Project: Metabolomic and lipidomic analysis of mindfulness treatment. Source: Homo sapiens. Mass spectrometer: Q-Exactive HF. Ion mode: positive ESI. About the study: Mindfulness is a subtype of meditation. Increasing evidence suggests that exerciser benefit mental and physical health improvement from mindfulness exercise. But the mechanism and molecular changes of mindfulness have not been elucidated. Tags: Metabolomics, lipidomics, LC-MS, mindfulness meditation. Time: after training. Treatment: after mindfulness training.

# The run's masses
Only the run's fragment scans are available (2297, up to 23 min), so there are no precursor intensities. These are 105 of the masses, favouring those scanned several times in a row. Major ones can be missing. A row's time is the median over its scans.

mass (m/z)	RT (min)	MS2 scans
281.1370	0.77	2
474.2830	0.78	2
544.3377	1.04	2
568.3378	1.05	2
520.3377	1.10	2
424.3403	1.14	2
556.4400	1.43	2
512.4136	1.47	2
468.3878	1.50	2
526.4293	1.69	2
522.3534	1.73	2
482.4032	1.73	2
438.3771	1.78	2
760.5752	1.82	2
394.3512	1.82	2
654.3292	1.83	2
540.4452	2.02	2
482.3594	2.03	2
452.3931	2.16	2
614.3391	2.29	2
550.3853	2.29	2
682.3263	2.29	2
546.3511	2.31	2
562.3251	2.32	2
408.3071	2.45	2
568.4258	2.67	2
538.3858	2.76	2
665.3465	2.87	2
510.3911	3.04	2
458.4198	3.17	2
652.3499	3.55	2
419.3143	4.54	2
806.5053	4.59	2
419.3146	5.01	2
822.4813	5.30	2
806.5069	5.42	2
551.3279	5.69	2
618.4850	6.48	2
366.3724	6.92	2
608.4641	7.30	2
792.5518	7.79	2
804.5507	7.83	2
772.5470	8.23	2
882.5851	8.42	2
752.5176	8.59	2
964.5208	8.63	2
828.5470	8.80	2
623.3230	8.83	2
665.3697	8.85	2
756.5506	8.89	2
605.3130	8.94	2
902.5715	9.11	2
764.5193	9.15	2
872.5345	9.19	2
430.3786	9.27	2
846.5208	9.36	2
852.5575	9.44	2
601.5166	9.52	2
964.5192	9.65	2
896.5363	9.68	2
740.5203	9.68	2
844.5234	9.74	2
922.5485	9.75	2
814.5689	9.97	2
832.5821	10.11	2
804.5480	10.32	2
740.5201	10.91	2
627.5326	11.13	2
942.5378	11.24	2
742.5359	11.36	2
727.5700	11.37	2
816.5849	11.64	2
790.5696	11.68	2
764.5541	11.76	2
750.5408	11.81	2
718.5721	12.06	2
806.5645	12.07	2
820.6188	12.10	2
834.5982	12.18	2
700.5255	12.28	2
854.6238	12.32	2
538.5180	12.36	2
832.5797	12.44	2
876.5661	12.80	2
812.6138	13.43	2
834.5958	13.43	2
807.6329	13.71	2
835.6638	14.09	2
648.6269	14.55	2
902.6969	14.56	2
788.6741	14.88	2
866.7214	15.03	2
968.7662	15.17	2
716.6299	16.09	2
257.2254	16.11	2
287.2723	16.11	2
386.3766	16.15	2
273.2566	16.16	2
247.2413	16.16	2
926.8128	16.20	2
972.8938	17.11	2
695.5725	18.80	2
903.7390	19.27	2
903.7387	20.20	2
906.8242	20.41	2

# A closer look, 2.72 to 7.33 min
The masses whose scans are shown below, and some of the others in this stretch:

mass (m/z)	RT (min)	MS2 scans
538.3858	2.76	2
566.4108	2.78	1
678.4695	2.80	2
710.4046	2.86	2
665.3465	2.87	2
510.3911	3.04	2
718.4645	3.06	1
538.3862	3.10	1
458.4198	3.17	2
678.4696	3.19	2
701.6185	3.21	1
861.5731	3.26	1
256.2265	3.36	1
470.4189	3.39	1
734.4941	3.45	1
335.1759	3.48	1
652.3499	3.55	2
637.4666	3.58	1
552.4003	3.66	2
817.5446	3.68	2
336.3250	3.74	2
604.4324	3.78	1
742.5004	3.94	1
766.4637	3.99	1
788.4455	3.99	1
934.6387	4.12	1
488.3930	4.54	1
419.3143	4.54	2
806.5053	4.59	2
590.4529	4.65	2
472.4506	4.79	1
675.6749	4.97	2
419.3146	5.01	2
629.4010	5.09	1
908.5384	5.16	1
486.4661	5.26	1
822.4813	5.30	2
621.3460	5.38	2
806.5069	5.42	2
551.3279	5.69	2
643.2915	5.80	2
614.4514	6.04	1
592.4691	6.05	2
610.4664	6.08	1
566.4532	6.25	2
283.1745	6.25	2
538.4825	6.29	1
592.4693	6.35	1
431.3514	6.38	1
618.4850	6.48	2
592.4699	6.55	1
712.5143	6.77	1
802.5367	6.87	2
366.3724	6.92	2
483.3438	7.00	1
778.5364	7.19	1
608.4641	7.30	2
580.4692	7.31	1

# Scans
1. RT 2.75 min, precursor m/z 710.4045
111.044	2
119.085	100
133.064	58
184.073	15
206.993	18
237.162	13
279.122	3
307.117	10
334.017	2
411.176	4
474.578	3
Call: Fragments with one fitting formula: 119.085 C9H11+. Ranked ion formulas (unconfirmed): C35H61NNaO12+ 0.08.

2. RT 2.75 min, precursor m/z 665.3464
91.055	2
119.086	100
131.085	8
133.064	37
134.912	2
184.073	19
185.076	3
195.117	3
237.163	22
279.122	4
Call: Fragments with one fitting formula: 131.085 C10H11+, 119.086 C9H11+.

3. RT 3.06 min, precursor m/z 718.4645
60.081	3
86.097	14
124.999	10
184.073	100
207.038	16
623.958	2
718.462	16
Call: Fragments with one fitting formula: 86.097 C5H12N+. Ranked ion formulas (unconfirmed): C37H69NO10P+ 0.27.

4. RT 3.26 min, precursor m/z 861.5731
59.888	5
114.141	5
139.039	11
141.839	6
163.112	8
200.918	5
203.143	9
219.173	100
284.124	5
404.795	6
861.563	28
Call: Fragments with one fitting formula: 163.112 C11H15O+, 139.039 C7H7O3+.

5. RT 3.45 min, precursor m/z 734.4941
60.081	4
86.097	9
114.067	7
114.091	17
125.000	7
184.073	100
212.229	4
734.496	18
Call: Likely the lipid PS 32:1 (C38H72NO10P, [M+H]+).
Peak assignments: 86.097 C5H12N+ | 114.091 C6H12NO+ | 125.000 C2H6O4P+ | 184.073 C5H15NO4P+ | 734.496 precursor

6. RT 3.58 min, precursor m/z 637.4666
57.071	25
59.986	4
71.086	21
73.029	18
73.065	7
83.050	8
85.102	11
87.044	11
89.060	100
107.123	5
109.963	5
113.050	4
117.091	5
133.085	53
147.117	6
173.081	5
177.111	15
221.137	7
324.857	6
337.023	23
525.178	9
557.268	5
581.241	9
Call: Fragments with one fitting formula: 147.117 C11H15+, 89.060 C4H9O2+, 87.044 C4H7O2+, 85.102 C6H13+, 83.050 C5H7O+, 73.065 C4H9O+, 73.029 C3H5O2+, 71.086 C5H11+.

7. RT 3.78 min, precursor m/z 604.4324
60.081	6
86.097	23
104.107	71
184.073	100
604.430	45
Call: A weak lead: LPC 24:2, C32H62NO7P, [M+H]+.
Peak assignments: 60.081 C3H10N+ | 86.097 C5H12N+ | 104.107 C5H14NO+ | 184.073 C5H15NO4P+ | 604.430 precursor

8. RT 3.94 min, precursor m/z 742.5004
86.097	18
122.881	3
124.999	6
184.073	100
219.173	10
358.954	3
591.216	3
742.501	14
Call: A weak lead: PC 32:4;O, C40H72NO9P, [M+H]+.
Peak assignments: 86.097 C5H12N+ | 124.999 C2H6O4P+ | 184.073 C5H15NO4P+ | 742.501 precursor

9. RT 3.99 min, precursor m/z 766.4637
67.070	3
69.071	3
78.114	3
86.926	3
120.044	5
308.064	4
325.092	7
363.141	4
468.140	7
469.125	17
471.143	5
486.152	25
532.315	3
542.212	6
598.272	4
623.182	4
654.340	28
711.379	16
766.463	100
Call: Likely Iscotrizinol, CCCCC(CC)COC(=O)c1ccc(Nc2nc(Nc3ccc(C(=O)NC(C)(C)C)cc3)nc(Nc3ccc(C(=O)OCC(CC)CCCC)cc3)n2)cc1 (C44H59N7O5, [M+H]+). Likely class: Benzene and substituted derivatives.
Chance of each structure for C44H59N7O5 [M+H]+: Iscotrizinol, CCCCC(CC)COC(=O)c1ccc(Nc2nc(Nc3ccc(C(=O)NC(C)(C)C)cc3)nc(Nc3ccc(C(=O)OCC(CC)CCCC)cc3)n2)cc1: 0.81 | other: 0.19
Peak assignments: 69.071 C5H9+ | 120.044 C7H6NO+ | 325.092 C14H11N7O3+• | 363.141 C15H19N6O5+ | 468.140 C24H18N7O4+ | 469.125 C24H17N6O5+ | 471.143 C24H19N6O5+ | 486.152 C24H20N7O5+ | 654.340 C36H44N7O5+ | 766.463 precursor

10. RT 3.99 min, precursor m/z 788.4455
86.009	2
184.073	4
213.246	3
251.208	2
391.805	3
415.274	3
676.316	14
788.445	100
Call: Appears at about the same time as scan 9, and the two masses fit one molecule, C44H59N7O5, as [M+H]+ there and [M+Na]+ here. The ion is then C44H59N7NaO5+.

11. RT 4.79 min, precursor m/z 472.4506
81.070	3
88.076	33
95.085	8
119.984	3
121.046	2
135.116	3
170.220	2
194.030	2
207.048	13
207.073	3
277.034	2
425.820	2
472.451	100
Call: Fragments with one fitting formula: 135.116 C10H15+, 95.085 C7H11+, 88.076 C4H10NO+, 81.070 C6H9+.

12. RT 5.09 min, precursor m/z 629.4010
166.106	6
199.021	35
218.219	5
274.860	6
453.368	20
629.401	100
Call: Ion formula probably C35H58NaO8+.

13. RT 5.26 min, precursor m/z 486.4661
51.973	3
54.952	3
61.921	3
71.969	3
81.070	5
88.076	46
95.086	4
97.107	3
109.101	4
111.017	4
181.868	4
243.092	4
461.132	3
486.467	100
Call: Ranked ion formulas (unconfirmed): C33H60NO+ 0.70. The first would be C33H59NO as [M+H]+. If C33H60NO+: fragment formulas: 109.101 C8H13+, 95.086 C7H11+, 88.076 C4H10NO+, 81.070 C6H9+.

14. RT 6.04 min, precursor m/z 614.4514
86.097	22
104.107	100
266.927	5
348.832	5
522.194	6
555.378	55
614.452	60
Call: A weak lead: LPC O-24:1, C32H66NO6P, [M+Na]+.
Peak assignments: 86.097 C5H12N+ | 104.107 C5H14NO+ | 555.378 C29H57NaO6P+ | 614.452 precursor

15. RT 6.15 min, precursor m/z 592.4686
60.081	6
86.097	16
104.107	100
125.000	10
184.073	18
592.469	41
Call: Appears at about the same time as scan 14, and together they fit one molecule, C32H66NO6P, as [M+Na]+ there and [M+H]+ here. [M+H]+ of LPC O-24:1, C32H66NO6P.
Peak assignments: 60.081 C3H10N+ | 86.097 C5H12N+ | 104.107 C5H14NO+ | 125.000 C2H6O4P+ | 184.073 C5H15NO4P+ | 592.469 precursor

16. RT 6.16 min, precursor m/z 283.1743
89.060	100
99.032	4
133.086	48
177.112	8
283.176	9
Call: [M+H]+ of C12H26O7: Hexaethylene glycol, OCCOCCOCCOCCOCCOCCO, or an isomer much like it. Likely class: Organooxygen compounds.
Chance of each structure for C12H26O7 [M+H]+: Hexaethylene glycol, OCCOCCOCCOCCOCCOCCO: 0.47 | other: 0.53
Peak assignments: 89.060 C4H9O2+ | 133.086 C6H13O3+ | 177.112 C8H17O4+ | 283.176 precursor

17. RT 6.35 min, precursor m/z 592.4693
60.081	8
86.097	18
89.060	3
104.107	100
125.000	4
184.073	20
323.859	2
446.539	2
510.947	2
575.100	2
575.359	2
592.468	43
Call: [M+H]+ of LPC O-24:1, C32H66NO6P.
Peak assignments: 60.081 C3H10N+ | 86.097 C5H12N+ | 104.107 C5H14NO+ | 125.000 C2H6O4P+ | 184.073 C5H15NO4P+ | 592.468 precursor

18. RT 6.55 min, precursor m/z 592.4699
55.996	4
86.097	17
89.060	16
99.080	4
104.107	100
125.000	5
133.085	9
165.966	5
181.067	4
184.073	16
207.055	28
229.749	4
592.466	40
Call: [M+H]+ of LPC O-24:1, C32H66NO6P.
Peak assignments: 86.097 C5H12N+ | 99.080 C6H11O+ | 104.107 C5H14NO+ | 125.000 C2H6O4P+ | 184.073 C5H15NO4P+ | 592.466 precursor

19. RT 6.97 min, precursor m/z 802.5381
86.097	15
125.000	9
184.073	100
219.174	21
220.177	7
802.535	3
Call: [M+H]+ of PC 38:8, C46H76NO8P (rule-based lipid annotation).
Peak assignments: 86.097 C5H12N+ | 125.000 C2H6O4P+ | 184.073 C5H15NO4P+ | 219.174 C15H23O+ | 802.535 precursor

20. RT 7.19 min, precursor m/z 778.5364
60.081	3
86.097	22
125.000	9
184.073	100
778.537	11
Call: PC 36:6, C44H76NO8P, [M+H]+; phosphatidylcholine by its class-specific fragments.
Peak assignments: 86.097 C5H12N+ | 125.000 C2H6O4P+ | 184.073 C5H15NO4P+ | 778.537 precursor

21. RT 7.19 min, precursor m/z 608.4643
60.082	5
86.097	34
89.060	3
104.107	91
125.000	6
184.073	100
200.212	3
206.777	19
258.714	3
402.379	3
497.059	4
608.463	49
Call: Level 3: LPC 24:0 | C32H66NO7P | [M+H]+.
Peak assignments: 60.082 C3H10N+ | 86.097 C5H12N+ | 104.107 C5H14NO+ | 125.000 C2H6O4P+ | 184.073 C5H15NO4P+ | 608.463 precursor

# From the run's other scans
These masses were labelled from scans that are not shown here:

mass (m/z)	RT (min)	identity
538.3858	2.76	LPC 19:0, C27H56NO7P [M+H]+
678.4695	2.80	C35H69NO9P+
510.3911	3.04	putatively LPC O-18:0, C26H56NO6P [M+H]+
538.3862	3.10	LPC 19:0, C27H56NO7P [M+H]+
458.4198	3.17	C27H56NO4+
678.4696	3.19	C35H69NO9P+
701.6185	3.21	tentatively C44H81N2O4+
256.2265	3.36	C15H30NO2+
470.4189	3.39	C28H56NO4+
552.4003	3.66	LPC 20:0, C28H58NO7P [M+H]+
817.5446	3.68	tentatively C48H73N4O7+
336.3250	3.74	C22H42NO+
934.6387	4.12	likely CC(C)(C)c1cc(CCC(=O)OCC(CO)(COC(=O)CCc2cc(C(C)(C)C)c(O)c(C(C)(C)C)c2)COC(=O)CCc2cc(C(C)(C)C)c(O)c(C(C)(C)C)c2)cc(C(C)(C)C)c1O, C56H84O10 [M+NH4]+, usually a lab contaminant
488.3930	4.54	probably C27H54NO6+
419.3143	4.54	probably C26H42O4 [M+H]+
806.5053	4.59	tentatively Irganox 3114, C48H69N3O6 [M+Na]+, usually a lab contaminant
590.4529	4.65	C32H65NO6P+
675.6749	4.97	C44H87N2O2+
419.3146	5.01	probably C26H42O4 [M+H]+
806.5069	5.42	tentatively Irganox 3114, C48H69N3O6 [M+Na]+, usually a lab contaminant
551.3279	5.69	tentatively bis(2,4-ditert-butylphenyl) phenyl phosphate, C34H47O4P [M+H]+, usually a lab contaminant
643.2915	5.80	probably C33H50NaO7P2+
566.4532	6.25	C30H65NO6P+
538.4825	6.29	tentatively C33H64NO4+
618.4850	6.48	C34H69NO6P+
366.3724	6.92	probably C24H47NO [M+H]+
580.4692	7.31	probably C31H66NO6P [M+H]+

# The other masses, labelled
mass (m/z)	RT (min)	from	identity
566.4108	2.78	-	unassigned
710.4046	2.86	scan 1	unassigned
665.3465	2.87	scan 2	unassigned
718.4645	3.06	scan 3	unassigned
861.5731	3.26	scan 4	unassigned
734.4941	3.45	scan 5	likely PS 32:1, C38H72NO10P [M+H]+
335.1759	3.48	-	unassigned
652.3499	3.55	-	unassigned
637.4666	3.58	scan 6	unassigned
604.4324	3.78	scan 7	tentatively LPC 24:2, C32H62NO7P [M+H]+
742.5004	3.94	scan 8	tentatively PC 32:4;O, C40H72NO9P [M+H]+
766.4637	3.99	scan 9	likely Iscotrizinol, C44H59N7O5 [M+H]+, usually a lab contaminant
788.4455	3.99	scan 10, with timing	probably [M+Na]+ of the molecule that gives 766.4637 (likely Iscotrizinol), usually a lab contaminant
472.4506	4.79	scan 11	unassigned
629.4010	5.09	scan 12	tentatively C35H58NaO8+
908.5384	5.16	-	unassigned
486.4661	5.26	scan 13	unassigned
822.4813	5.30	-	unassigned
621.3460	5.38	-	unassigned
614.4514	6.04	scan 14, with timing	probably [M+Na]+ of the molecule that gives 592.4691 (LPC O-24:1)
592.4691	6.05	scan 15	LPC O-24:1, C32H66NO6P [M+H]+
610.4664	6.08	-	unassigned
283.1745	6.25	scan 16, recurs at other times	Hexaethylene glycol or an isomer, C12H26O7 [M+H]+, usually a lab contaminant (perhaps background, or a peak's tail)
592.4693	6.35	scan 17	LPC O-24:1, C32H66NO6P [M+H]+
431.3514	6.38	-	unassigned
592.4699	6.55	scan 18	LPC O-24:1, C32H66NO6P [M+H]+
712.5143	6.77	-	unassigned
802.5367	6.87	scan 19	PC 38:8, C46H76NO8P [M+H]+
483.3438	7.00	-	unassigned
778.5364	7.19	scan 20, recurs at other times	PC 36:6, C44H76NO8P [M+H]+ (perhaps background, or a peak's tail)
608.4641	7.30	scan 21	LPC 24:0, C32H66NO7P [M+H]+

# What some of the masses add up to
- At 3.99 min, 2 masses probably come from one molecule, likely Iscotrizinol (C44H59N7O5), usually a lab contaminant: 766.4637 [M+H]+ and 788.4455 [M+Na]+.
- At 6.05 min, 2 masses probably come from one molecule, LPC O-24:1 (C32H66NO6P): 592.4691 [M+H]+ and 614.4514 [M+Na]+.